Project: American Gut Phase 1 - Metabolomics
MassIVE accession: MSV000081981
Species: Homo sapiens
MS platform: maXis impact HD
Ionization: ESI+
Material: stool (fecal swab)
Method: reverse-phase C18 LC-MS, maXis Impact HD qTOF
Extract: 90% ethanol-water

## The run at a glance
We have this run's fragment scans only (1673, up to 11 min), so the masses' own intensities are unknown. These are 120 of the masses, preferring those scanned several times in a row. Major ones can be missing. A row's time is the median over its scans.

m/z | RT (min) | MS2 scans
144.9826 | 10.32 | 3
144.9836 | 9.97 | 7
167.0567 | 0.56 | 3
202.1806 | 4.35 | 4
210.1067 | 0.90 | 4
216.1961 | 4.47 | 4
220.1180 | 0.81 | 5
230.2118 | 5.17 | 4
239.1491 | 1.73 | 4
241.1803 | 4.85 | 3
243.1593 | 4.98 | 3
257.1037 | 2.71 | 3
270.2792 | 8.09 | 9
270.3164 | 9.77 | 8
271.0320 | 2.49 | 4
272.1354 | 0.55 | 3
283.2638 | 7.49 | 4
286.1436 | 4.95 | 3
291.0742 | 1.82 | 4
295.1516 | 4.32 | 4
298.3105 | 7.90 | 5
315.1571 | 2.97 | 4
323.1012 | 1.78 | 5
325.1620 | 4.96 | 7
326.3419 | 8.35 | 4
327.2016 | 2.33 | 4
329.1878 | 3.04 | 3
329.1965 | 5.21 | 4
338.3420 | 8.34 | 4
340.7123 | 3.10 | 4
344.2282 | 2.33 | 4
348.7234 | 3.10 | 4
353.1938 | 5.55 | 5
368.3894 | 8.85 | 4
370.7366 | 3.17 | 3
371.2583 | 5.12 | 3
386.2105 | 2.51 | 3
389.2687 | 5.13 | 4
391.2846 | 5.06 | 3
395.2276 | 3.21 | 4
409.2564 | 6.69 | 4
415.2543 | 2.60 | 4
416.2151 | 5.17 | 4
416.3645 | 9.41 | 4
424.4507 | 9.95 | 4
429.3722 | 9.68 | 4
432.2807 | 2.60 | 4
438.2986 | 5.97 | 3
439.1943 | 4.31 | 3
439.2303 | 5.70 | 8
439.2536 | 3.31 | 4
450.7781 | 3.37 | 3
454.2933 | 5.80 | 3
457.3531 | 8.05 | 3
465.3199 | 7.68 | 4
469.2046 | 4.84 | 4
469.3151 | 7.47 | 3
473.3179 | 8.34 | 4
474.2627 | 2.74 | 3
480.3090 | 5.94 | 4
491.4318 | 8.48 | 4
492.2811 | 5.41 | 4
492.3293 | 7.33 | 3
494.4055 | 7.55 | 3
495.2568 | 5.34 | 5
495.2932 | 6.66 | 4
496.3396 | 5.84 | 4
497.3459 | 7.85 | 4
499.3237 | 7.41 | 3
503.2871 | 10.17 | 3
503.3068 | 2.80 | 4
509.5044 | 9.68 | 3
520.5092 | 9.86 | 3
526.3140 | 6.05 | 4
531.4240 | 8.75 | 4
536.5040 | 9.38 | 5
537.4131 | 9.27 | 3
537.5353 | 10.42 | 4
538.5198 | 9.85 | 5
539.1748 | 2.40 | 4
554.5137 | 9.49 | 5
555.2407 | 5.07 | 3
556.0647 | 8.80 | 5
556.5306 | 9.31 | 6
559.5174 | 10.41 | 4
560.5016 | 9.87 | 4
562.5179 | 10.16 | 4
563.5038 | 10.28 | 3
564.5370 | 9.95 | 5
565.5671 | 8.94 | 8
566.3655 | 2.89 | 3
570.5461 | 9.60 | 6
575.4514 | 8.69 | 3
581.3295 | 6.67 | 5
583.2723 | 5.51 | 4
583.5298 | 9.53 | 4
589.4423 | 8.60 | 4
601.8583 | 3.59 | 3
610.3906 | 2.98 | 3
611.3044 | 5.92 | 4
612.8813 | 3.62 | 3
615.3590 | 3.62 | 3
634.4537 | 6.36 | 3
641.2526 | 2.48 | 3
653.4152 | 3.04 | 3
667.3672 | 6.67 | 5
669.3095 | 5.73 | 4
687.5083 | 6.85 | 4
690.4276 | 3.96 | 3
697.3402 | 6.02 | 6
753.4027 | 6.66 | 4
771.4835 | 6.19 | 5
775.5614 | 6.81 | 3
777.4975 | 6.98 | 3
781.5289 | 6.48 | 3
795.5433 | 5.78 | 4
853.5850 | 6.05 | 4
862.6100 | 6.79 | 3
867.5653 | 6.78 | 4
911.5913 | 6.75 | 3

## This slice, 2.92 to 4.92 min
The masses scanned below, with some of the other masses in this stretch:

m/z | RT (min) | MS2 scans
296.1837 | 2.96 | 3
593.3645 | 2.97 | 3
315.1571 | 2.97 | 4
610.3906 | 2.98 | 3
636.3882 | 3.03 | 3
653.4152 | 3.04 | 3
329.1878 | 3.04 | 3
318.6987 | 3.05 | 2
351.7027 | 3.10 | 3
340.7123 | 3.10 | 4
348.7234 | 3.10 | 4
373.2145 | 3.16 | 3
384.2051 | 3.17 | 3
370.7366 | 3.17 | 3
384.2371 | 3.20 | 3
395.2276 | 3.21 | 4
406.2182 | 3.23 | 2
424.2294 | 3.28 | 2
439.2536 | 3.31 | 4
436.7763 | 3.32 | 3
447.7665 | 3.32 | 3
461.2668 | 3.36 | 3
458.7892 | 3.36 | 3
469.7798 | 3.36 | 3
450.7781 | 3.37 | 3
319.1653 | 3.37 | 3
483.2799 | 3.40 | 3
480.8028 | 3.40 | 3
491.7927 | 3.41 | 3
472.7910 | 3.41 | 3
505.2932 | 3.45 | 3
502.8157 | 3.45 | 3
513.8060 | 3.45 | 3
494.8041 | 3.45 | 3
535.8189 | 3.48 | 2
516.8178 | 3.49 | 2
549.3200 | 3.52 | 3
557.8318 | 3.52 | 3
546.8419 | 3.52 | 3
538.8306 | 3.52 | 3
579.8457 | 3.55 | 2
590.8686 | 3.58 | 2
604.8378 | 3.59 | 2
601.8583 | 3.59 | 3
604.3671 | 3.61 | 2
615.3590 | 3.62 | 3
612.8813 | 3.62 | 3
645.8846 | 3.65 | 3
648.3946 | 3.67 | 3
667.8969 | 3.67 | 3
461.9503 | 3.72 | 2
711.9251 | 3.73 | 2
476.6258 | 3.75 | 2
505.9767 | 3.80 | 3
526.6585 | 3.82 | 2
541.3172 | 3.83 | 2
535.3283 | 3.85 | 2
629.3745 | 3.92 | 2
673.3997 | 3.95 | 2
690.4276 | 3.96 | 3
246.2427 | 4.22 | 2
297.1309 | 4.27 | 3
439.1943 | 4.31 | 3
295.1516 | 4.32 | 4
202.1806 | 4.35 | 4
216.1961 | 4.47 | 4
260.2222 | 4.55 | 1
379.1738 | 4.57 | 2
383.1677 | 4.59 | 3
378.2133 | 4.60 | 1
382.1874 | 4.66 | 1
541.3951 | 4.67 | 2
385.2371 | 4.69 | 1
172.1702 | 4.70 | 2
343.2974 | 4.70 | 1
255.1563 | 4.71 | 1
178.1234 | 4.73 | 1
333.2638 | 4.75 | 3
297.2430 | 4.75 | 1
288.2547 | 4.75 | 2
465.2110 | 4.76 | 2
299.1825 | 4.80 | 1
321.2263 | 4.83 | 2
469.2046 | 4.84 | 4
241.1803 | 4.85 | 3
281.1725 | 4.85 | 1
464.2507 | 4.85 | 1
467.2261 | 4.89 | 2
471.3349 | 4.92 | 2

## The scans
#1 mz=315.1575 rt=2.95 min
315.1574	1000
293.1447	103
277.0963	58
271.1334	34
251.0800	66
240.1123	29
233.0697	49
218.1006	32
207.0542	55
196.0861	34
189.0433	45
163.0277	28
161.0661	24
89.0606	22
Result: Ion formula probably C19H23O4+. This scan alone may not settle the call.

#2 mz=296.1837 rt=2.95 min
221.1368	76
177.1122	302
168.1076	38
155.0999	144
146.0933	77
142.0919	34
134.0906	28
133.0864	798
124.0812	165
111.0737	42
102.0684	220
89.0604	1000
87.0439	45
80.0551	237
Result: Fragments with one fitting formula: 89.0604 C4H9O2+. Ranked ion formulas (unconfirmed): C16H26NO4+, score 0.21. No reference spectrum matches.

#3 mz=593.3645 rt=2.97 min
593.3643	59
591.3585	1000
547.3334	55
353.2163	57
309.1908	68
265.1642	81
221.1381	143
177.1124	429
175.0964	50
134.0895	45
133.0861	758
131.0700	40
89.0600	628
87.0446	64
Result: Fragments with one fitting formula: 89.0600 C4H9O2+, 87.0446 C4H7O2+. No formula scored well. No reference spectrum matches.

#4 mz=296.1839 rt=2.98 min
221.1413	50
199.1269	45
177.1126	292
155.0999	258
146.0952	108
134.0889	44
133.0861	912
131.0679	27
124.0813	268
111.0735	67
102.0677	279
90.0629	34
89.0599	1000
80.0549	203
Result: Fragments with one fitting formula: 89.0599 C4H9O2+. Ranked ion formulas (unconfirmed): C16H26NO4+, score 0.12. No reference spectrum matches.

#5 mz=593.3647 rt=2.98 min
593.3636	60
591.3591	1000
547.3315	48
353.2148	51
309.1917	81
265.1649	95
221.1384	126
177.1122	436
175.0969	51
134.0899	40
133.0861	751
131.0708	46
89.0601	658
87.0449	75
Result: Fragments with one fitting formula: 89.0601 C4H9O2+, 87.0449 C4H7O2+. No formula scored well. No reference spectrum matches.

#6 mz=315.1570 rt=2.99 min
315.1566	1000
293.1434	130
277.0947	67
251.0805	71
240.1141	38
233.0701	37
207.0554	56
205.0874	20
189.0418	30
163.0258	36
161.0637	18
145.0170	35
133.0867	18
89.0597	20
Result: Fragments with one fitting formula: 89.0597 C4H9O2+. No formula scored well. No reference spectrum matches.

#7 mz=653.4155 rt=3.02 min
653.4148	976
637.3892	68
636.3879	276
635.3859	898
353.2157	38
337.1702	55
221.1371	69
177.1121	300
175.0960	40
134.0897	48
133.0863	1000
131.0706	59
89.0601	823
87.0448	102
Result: Fragments with one fitting formula: 89.0601 C4H9O2+, 87.0448 C4H7O2+. Ranked ion formulas (unconfirmed): C30H61N4O9S+, score 0.12. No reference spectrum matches.

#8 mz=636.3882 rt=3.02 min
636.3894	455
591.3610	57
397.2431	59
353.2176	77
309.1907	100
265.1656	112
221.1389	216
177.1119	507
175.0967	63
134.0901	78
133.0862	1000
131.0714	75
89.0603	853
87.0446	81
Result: Fragments with one fitting formula: 131.0714 C6H11O3+, 89.0603 C4H9O2+, 87.0446 C4H7O2+. No formula scored well. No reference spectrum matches.

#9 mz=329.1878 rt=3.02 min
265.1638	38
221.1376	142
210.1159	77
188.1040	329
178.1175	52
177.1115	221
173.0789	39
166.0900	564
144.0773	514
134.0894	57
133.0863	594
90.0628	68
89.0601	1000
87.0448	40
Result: Fragments with one fitting formula: 89.0601 C4H9O2+. Ranked ion formulas (unconfirmed): C17H30O4P+, score 0.12. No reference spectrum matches.

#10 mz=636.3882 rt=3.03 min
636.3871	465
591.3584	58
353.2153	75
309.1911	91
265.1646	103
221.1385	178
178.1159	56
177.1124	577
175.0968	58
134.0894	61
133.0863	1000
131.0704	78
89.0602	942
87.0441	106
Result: Fragments with one fitting formula: 89.0602 C4H9O2+, 87.0441 C4H7O2+. No formula scored well. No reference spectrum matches.

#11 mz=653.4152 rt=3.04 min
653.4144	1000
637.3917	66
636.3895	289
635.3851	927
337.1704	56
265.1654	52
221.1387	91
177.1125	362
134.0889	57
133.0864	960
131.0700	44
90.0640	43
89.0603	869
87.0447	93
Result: Fragments with one fitting formula: 89.0603 C4H9O2+, 87.0447 C4H7O2+. Ranked ion formulas (unconfirmed): C30H61N4O9S+, score 0.12. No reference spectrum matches.

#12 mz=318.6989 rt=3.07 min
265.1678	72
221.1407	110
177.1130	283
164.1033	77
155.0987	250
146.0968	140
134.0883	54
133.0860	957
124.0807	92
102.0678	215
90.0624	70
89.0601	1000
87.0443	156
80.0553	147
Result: Fragments with one fitting formula: 89.0601 C4H9O2+, 87.0443 C4H7O2+. No formula scored well. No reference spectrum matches.

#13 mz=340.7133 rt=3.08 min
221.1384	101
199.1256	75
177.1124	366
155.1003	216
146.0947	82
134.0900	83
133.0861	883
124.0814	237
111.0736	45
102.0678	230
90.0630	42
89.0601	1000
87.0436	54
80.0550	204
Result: Fragments with one fitting formula: 89.0601 C4H9O2+, 87.0436 C4H7O2+. No formula scored well. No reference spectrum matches.

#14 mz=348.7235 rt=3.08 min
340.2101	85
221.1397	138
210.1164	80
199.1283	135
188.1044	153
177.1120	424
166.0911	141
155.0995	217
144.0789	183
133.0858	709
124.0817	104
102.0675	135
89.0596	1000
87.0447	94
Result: Fragments with one fitting formula: 89.0596 C4H9O2+, 87.0447 C4H7O2+. No formula scored well. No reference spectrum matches.

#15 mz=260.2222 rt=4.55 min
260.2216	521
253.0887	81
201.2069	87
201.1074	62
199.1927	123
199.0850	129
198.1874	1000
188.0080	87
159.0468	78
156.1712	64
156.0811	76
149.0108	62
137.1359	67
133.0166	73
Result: Ion formula probably C14H30NO3+. This scan alone may not settle the call. Much of the strong signal is not assigned to this ion.

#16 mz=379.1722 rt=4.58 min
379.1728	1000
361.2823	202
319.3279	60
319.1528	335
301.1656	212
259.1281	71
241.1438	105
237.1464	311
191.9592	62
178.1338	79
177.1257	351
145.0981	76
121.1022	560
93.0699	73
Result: Likely formula C18H28O7 ([M+Na]+, ion C18H28NaO7+). Class: Carboxylic acids and derivatives. This scan alone may not settle the call.
Peaks:
379.1728 precursor
319.1528 C16H24NaO5+ (C2H4O2 lost)
301.1656 C15H25O6+ (C3H3NaO lost)
241.1438 C13H21O4+
237.1464 C12H22NaO3+
177.1257 C10H18NaO+
121.1022 C9H13+
93.0699 C7H9+

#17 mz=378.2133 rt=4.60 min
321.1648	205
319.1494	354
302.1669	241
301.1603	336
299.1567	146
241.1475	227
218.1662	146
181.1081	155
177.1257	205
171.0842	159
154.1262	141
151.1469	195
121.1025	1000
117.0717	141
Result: Composition C17H32NO8+; not identified further. This scan alone may not settle the call.

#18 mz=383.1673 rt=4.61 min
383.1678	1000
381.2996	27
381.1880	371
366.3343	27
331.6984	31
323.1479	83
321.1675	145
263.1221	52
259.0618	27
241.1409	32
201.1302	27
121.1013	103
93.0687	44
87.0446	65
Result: Ion formula probably C17H28NaO8+. This scan alone may not settle the call.

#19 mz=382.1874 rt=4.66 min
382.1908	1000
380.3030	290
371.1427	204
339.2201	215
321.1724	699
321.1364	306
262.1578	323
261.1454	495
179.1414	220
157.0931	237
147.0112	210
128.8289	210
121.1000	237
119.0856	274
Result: Fragments with one fitting formula: 119.0856 C9H11+. No formula scored well. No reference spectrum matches.

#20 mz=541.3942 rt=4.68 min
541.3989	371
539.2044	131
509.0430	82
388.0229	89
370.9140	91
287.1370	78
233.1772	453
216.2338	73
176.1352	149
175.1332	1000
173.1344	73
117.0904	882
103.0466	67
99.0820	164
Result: [M+H]+ of C27H56O10, probably PPG (9), CC(O)COC(C)COC(C)COC(C)COC(C)COC(C)COC(C)COC(C)COC(C)CO. Class: Organooxygen compounds.
Candidates for C27H56O10 [M+H]+, with the chance of each:
PPG (9), CC(O)COC(C)COC(C)COC(C)COC(C)COC(C)COC(C)COC(C)COC(C)CO, p=83%
not listed, p=17%
Peaks:
541.3989 precursor
175.1332 C9H19O3+
117.0904 C6H13O2+

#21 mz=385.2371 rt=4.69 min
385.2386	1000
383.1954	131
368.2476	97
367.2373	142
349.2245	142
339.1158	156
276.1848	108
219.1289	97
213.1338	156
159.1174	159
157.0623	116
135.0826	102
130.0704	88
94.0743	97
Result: Ion formula probably C24H33O4+.

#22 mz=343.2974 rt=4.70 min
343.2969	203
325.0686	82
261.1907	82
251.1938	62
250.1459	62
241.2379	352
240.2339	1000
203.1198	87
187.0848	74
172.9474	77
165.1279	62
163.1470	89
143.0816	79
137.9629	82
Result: Composition C19H39N2O3+; not identified further. Class: Carboxylic acids and derivatives. This scan alone may not settle the call.
Peaks:
343.2969 precursor
240.2339 C15H30NO+
165.1279 C11H17O+
143.0816 C6H11N2O2+

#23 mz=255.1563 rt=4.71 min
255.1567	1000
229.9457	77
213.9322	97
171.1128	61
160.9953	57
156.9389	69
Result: Ion formula probably C12H24NaO4+. This scan alone may not settle the call.

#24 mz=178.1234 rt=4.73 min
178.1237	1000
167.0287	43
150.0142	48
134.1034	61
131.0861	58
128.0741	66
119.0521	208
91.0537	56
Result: Composition C11H16NO+; not identified further. This scan alone may not settle the call.

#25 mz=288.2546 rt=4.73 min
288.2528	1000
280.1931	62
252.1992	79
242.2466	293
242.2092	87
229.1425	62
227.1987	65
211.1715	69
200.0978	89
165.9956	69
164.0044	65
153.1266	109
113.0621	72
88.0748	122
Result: Composition C16H34NO3+; not identified further. This scan alone may not settle the call.

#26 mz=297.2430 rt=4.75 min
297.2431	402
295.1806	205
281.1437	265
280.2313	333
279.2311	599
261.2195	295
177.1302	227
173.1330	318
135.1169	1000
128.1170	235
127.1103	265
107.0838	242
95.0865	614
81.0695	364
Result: Composition C18H33O3+; not identified further.

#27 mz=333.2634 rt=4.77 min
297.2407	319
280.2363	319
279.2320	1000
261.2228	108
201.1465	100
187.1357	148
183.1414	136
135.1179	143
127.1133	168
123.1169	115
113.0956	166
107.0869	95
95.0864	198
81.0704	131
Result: Likely formula C18H36O5 ([M+H]+, ion C18H37O5+). This scan alone may not settle the call.
Peaks:
279.2320 C18H31O2+ (3 H2O lost)
261.2228 C18H29O+
135.1179 C10H15+
123.1169 C9H15+
113.0956 C7H13O+
95.0864 C7H11+
81.0704 C6H9+

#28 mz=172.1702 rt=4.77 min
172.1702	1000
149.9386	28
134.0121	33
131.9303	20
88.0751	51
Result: Ion formula probably C10H22NO+.

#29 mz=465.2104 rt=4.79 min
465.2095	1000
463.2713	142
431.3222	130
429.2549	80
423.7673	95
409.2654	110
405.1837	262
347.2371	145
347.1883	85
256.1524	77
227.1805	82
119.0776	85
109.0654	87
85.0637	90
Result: Ion formula probably C22H34NaO9+. This scan alone may not settle the call.

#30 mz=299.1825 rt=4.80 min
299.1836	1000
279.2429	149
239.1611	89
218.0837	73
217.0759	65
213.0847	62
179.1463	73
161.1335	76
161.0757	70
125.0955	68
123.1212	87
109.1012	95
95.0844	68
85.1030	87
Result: Ion formula probably C14H28NaO5+. This ion alone may not settle the call.

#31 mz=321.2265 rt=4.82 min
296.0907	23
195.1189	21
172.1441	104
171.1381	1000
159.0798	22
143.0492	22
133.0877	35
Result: [M+H]+ of C16H32O6, probably 2-[2-[2-(2-hydroxyethoxy)ethoxy]ethoxy]ethyl octanoate, CCCCCCCC(=O)OCCOCCOCCOCCO. Class: Fatty Acyls. This scan alone may not settle the call.
Candidates for C16H32O6 [M+H]+, with the chance of each:
2-[2-[2-(2-hydroxyethoxy)ethoxy]ethoxy]ethyl octanoate, CCCCCCCC(=O)OCCOCCOCCOCCO, p=74%
not listed, p=26%
Peaks:
171.1381 C10H19O2+ (piece *CCOC(=O)CCCCCCC)

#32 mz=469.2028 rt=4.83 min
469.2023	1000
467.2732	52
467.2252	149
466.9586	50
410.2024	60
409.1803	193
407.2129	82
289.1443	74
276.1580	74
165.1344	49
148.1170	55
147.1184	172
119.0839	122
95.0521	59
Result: No formula scored well. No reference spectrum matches.

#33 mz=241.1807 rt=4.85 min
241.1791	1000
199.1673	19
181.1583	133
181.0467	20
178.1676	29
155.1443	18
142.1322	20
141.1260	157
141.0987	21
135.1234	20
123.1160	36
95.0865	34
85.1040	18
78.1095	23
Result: Composition C14H25O3+; not identified further. This scan alone may not settle the call.

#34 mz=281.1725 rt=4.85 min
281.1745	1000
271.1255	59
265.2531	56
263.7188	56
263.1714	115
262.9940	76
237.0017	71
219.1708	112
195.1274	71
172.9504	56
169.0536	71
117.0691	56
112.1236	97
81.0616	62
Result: Ion formula probably C14H26NaO4+. This scan alone may not settle the call.

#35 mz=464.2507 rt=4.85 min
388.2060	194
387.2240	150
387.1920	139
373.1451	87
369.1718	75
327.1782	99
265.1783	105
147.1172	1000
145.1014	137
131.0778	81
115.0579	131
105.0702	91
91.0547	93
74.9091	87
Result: Likely formula C21H34O10 ([M+NH4]+, ion C21H38NO10+). This scan alone may not settle the call.
Peaks:
387.2240 C16H35O10+ (C5H3N lost)
147.1172 C11H15+
145.1014 C11H13+
105.0702 C8H9+
91.0547 C7H7+

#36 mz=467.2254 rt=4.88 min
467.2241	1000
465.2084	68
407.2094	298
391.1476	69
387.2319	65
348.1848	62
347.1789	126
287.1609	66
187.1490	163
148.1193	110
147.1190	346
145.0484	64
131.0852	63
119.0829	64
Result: Ion formula probably C22H36NaO9+.

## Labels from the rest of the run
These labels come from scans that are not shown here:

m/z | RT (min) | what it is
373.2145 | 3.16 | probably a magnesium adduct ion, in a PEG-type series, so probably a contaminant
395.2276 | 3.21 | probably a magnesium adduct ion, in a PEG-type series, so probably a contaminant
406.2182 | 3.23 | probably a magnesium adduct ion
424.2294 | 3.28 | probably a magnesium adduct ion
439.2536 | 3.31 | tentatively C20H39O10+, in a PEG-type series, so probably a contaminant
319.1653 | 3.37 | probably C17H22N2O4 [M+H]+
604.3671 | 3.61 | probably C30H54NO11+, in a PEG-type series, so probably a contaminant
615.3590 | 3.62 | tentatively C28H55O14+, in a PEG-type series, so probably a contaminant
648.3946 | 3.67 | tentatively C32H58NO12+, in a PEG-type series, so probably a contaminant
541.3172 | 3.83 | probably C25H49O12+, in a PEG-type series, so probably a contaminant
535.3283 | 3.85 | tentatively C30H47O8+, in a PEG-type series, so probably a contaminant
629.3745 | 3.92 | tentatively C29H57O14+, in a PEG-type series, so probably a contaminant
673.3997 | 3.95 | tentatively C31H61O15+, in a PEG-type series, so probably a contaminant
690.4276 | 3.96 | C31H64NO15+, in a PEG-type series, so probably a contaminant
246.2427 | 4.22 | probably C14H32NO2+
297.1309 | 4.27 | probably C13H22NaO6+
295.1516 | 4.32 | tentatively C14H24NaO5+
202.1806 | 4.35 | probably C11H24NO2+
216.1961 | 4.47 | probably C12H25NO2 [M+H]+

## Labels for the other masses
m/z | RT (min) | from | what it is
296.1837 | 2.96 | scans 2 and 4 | no label
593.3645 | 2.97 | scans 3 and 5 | no label
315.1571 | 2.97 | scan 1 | tentatively C19H23O4+
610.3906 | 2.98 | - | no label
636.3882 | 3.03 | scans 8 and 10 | no label
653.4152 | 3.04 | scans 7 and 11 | no label
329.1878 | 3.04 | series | probably an ethoxylated polymer, one of a series 44.026 Da apart in neutral mass
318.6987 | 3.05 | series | probably an ethoxylated polymer, one of a series 44.026 Da apart in neutral mass
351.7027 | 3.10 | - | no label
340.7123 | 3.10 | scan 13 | no label
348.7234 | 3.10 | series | probably an ethoxylated polymer, one of a series 44.026 Da apart in neutral mass
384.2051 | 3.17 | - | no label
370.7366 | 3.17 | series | probably an ethoxylated polymer, one of a series 44.026 Da apart in neutral mass
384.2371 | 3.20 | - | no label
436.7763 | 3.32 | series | probably an ethoxylated polymer, one of a series 44.026 Da apart in neutral mass
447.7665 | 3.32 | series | probably an ethoxylated polymer, one of a series 44.026 Da apart in neutral mass
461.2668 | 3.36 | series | probably an ethoxylated polymer, one of a series 44.026 Da apart in neutral mass
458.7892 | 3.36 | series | probably an ethoxylated polymer, one of a series 44.026 Da apart in neutral mass
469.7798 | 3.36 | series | probably an ethoxylated polymer, one of a series 44.026 Da apart in neutral mass
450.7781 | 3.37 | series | probably an ethoxylated polymer, one of a series 44.026 Da apart in neutral mass
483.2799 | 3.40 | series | probably an ethoxylated polymer, one of a series 44.026 Da apart in neutral mass
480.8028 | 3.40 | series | probably an ethoxylated polymer, one of a series 44.026 Da apart in neutral mass
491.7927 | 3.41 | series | probably an ethoxylated polymer, one of a series 44.026 Da apart in neutral mass
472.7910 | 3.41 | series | probably an ethoxylated polymer, one of a series 44.026 Da apart in neutral mass
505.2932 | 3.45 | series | probably an ethoxylated polymer, one of a series 44.026 Da apart in neutral mass
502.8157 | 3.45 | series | probably an ethoxylated polymer, one of a series 44.026 Da apart in neutral mass
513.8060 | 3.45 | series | probably an ethoxylated polymer, one of a series 44.026 Da apart in neutral mass
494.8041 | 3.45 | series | probably an ethoxylated polymer, one of a series 44.026 Da apart in neutral mass
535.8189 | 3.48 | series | probably an ethoxylated polymer, one of a series 44.026 Da apart in neutral mass
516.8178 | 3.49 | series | probably an ethoxylated polymer, one of a series 44.026 Da apart in neutral mass
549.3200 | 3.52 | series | probably an ethoxylated polymer, one of a series 44.026 Da apart in neutral mass
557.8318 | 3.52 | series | probably an ethoxylated polymer, one of a series 44.026 Da apart in neutral mass
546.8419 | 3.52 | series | probably an ethoxylated polymer, one of a series 44.026 Da apart in neutral mass
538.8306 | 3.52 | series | probably an ethoxylated polymer, one of a series 44.026 Da apart in neutral mass
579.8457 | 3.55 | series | probably an ethoxylated polymer, one of a series 44.026 Da apart in neutral mass
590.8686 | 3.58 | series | probably an ethoxylated polymer, one of a series 44.026 Da apart in neutral mass
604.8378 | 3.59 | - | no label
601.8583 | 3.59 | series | probably an ethoxylated polymer, one of a series 44.026 Da apart in neutral mass
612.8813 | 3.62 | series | probably an ethoxylated polymer, one of a series 44.026 Da apart in neutral mass
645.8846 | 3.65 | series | probably an ethoxylated polymer, one of a series 44.026 Da apart in neutral mass
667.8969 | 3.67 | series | probably an ethoxylated polymer, one of a series 44.026 Da apart in neutral mass
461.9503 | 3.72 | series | probably an ethoxylated polymer, one of a series 44.026 Da apart in neutral mass
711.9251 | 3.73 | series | probably an ethoxylated polymer, one of a series 44.026 Da apart in neutral mass
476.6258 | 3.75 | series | probably an ethoxylated polymer, one of a series 44.026 Da apart in neutral mass
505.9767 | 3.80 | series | probably an ethoxylated polymer, one of a series 44.026 Da apart in neutral mass
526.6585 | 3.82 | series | probably an ethoxylated polymer, one of a series 44.026 Da apart in neutral mass
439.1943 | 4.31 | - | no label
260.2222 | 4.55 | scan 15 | tentatively C14H30NO3+ (the spectrum may be mixed)
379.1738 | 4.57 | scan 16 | probably C18H28O7 [M+Na]+
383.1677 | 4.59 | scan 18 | tentatively C17H28NaO8+
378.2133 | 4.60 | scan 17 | probably C17H32NO8+
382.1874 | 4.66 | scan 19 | no label
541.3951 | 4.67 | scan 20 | likely PPG (9), C27H56O10 [M+H]+, usually a lab contaminant
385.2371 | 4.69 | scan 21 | tentatively C24H33O4+
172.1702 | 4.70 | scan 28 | tentatively C10H22NO+
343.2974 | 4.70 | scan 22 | probably C19H39N2O3+
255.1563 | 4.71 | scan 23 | tentatively C12H24NaO4+
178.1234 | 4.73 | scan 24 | probably C11H16NO+
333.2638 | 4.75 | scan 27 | probably C18H36O5 [M+H]+
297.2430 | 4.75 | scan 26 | probably C18H33O3+
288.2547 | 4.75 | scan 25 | probably C16H34NO3+
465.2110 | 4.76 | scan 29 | tentatively C22H34NaO9+
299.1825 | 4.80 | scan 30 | tentatively C14H28NaO5+
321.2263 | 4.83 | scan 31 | likely 2-[2-[2-(2-hydroxyethoxy)ethoxy]ethoxy]ethyl octanoate, C16H32O6 [M+H]+, usually a lab contaminant
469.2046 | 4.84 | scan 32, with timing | probably [M+Na]+ of the molecule that gives 464.2507 (C21H34O10)
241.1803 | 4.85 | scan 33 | probably C14H25O3+
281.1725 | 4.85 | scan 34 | tentatively C14H26NaO4+
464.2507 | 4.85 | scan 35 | probably C21H34O10 [M+NH4]+
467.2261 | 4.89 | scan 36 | tentatively C22H36NaO9+
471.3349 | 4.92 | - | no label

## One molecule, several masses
- At 4.85 min, 2 masses probably come from one molecule, C21H34O10: 464.2507 [M+NH4]+ and 469.2046 [M+Na]+.